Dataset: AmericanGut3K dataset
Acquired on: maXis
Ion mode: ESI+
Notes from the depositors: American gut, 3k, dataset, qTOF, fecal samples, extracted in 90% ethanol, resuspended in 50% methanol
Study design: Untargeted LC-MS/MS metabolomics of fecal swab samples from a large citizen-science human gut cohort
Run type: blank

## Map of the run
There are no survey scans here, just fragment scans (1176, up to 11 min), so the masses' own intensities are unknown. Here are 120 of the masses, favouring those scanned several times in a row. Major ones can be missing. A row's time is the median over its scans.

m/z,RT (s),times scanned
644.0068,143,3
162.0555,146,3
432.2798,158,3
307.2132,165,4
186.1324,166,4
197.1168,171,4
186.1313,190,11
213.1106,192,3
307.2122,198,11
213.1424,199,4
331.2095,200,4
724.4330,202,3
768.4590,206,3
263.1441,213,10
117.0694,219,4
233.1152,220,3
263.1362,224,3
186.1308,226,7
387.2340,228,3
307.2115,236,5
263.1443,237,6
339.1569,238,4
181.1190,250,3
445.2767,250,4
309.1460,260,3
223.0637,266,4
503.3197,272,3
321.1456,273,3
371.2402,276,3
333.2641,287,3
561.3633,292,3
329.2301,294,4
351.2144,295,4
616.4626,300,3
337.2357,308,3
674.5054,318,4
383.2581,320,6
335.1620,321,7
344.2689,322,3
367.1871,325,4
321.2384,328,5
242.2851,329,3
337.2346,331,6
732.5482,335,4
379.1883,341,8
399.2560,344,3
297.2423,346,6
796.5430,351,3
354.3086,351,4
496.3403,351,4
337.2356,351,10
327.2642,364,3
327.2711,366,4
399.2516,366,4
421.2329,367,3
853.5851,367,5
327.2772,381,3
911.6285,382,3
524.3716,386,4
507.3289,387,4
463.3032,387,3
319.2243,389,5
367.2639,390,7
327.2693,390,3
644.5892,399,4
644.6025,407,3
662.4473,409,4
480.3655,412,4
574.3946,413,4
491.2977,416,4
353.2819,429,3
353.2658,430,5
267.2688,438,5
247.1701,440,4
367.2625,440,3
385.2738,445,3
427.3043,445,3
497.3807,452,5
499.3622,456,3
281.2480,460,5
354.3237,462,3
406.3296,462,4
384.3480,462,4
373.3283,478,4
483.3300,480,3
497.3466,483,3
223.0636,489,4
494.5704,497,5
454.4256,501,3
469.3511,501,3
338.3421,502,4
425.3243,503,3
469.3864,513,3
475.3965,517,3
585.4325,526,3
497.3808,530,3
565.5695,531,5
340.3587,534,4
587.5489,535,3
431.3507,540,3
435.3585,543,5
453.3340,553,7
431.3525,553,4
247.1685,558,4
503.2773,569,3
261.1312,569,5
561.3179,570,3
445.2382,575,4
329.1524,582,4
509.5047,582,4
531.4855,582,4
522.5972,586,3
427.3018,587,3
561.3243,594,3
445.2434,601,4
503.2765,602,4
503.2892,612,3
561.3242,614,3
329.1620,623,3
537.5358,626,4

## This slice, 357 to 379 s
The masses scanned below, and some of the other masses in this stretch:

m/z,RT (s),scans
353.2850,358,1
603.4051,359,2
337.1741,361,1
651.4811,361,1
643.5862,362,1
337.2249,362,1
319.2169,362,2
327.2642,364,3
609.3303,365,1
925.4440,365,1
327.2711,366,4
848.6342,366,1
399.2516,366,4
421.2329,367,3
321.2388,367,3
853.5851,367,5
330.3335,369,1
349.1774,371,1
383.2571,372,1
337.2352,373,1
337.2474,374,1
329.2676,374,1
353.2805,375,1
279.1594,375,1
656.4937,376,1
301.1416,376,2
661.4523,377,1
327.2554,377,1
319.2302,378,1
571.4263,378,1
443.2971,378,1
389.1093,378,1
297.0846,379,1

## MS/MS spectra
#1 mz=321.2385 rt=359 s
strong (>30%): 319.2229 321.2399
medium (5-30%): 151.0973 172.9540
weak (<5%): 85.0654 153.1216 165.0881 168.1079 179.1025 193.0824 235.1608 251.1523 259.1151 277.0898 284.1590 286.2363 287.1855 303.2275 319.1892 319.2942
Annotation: Tentative composition C18H34NaO3+. Another ion of the same compound would help confirm this.

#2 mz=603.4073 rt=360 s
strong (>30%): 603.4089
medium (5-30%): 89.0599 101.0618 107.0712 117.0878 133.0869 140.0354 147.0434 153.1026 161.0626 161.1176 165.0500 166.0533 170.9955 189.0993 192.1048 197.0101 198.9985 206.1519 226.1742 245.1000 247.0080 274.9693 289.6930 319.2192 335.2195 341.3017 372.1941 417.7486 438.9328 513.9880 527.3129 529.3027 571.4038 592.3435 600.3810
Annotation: Tentative composition C30H60NaO10+. Another ion of the same compound would help confirm this.

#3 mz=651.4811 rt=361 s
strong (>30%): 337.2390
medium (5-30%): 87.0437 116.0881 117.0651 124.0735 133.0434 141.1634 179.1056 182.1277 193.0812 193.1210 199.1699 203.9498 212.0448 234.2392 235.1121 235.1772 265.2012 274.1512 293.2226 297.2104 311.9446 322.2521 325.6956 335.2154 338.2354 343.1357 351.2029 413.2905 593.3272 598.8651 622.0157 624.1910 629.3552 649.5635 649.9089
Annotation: Low-mass fragments fit 141.1634 C10H21+, 117.0651 C4H9N2O2+, 87.0437 C4H7O2+.

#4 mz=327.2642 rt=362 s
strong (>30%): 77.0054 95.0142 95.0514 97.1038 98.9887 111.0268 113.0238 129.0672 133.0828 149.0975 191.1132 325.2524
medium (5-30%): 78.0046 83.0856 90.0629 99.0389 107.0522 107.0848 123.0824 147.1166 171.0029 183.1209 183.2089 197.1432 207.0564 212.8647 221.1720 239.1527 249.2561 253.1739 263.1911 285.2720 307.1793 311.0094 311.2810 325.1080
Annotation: Low-mass fragments fit 147.1166 C11H15+, 113.0238 C5H5O3+, 107.0848 C8H11+, 83.0856 C6H11+.

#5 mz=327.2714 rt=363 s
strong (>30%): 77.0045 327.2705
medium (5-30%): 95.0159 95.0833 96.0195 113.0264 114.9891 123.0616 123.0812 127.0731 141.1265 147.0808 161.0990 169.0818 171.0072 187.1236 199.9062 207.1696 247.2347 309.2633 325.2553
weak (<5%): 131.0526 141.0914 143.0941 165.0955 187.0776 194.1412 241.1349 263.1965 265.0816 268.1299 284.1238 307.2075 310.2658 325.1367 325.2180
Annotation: Low-mass fragments fit 123.0812 C8H11O+.

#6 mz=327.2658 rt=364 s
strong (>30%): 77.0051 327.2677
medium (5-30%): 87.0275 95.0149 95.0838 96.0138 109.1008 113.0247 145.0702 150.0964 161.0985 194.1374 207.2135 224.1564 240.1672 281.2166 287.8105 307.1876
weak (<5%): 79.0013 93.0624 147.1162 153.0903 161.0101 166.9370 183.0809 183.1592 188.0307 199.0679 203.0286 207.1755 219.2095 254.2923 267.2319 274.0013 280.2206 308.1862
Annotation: Low-mass fragments fit 147.1162 C11H15+, 109.1008 C8H13+.

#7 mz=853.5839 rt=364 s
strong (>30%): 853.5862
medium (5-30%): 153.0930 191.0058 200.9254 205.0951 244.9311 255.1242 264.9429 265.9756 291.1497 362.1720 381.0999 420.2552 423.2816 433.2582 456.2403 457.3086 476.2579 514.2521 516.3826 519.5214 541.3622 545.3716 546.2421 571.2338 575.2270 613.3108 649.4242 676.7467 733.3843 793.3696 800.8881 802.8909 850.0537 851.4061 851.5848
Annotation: Tentative composition C42H86NaO15+. Another ion of the same compound would help confirm this.

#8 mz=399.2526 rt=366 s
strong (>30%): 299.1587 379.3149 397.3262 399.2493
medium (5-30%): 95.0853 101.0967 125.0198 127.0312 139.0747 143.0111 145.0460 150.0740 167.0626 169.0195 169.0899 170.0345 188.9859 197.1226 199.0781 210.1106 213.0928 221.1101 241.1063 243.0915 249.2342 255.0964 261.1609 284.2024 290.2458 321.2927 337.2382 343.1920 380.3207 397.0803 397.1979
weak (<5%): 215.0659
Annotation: Tentative composition C18H40O7P+. A better scan would help confirm this. Much of the strong signal is not assigned to this ion.

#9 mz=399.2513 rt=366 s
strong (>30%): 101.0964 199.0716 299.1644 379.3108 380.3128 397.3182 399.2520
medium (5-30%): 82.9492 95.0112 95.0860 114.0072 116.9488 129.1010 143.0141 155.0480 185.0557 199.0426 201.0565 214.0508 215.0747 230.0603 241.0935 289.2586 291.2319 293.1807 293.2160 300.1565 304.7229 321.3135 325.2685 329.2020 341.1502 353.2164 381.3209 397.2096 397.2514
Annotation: The ion is C18H40O7P+.

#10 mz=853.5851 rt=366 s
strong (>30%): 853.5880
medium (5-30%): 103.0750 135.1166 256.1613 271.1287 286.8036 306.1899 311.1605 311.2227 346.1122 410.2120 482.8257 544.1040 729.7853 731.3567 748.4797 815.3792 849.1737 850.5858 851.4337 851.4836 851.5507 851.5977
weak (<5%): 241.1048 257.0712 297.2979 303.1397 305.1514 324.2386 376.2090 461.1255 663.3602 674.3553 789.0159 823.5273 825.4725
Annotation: Tentative composition C42H86NaO15+. Another ion of the same compound would help confirm this.

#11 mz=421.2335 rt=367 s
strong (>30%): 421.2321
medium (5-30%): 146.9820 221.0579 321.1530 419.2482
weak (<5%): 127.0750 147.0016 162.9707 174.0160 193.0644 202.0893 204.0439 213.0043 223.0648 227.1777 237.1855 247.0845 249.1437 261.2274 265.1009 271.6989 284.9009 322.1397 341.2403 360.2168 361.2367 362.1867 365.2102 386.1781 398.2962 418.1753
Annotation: The ion is C18H39NaO7P+. A better scan would help confirm this.

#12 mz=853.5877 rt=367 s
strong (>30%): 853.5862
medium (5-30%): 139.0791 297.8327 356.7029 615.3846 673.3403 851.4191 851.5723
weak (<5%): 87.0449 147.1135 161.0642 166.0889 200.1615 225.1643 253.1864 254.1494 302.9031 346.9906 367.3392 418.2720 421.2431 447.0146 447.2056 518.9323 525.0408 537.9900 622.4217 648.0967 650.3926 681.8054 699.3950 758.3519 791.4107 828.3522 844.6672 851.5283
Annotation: Tentative composition C42H86NaO15+. Another ion of the same compound would help confirm this.

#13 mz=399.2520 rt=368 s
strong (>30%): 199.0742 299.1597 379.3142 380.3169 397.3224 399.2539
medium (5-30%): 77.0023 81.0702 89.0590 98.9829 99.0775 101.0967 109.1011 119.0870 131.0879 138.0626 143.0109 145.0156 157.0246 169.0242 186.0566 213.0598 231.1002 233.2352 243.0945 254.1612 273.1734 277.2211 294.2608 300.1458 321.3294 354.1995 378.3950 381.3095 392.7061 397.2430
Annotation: Low-mass fragments fit 109.1011 C8H13+, 101.0967 C6H13O+, 89.0590 C4H9O2+, 81.0702 C6H9+.

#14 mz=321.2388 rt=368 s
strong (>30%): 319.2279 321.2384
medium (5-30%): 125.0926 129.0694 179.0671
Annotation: Tentative composition C18H34NaO3+. Another ion of the same compound would help confirm this.

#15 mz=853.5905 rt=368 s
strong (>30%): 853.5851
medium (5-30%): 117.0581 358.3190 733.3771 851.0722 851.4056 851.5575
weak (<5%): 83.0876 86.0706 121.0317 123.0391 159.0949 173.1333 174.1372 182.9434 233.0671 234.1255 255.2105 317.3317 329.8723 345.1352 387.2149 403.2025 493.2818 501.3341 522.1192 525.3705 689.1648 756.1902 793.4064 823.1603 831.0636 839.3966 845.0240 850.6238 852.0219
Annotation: Tentative composition C42H86NaO15+. Another ion of the same compound would help confirm this.

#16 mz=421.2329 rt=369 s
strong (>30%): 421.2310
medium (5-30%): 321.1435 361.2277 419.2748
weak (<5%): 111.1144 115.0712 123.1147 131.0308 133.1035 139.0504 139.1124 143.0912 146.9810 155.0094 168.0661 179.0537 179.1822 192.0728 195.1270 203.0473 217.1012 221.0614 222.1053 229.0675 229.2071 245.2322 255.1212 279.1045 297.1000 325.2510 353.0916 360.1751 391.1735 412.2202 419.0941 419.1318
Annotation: [M+Na]+ of C18H39O7P; best candidate, uncertain: Tri(butoxyethyl)phosphate, CCCCOCCOP(=O)(OCCOCCCC)OCCOCCCC.

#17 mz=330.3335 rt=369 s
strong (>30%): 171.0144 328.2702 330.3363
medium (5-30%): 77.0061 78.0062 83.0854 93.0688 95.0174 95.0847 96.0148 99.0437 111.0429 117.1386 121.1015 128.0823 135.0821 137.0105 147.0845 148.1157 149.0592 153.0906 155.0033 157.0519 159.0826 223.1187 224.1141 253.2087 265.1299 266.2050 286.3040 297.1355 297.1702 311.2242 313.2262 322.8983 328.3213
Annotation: Low-mass fragments fit 121.1015 C9H13+, 117.1386 C6H17N2+, 95.0847 C7H11+, 83.0854 C6H11+.

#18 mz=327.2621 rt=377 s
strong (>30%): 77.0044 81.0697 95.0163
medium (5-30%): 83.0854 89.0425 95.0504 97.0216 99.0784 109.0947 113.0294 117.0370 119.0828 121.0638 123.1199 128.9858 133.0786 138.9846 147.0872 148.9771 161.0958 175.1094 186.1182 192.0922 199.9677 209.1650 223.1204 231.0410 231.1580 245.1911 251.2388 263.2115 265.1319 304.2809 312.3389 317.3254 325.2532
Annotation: Low-mass fragments fit 83.0854 C6H11+, 81.0697 C6H9+.

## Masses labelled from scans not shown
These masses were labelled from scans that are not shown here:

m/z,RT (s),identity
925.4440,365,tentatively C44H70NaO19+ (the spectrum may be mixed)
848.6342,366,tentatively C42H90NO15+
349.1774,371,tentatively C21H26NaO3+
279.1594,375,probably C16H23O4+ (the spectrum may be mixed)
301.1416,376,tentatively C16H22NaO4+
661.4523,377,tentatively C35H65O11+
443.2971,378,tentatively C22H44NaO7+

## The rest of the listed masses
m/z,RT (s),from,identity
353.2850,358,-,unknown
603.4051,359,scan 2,tentatively C30H60NaO10+
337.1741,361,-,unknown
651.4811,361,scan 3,unknown
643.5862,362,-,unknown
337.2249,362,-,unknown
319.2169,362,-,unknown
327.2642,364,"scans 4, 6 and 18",unknown
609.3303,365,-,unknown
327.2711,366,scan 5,unknown
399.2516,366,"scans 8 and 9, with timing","probably [M+H]+ of the molecule that gives 421.2329 (tentatively Tri(butoxyethyl)phosphate), usually a lab contaminant"
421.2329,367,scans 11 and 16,"tentatively Tri(butoxyethyl)phosphate, C18H39O7P [M+Na]+, usually a lab contaminant"
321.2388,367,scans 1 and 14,tentatively C18H34NaO3+
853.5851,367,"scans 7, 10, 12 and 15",tentatively C42H86NaO15+
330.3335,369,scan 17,unknown
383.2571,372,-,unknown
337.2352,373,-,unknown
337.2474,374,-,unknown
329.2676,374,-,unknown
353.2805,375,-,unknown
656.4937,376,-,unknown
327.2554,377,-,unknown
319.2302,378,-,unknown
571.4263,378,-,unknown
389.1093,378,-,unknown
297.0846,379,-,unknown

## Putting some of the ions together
- At 367 s, 2 masses probably come from one molecule, tentatively Tri(butoxyethyl)phosphate (C18H39O7P), usually a lab contaminant: 421.2329 [M+Na]+ and 399.2516 [M+H]+.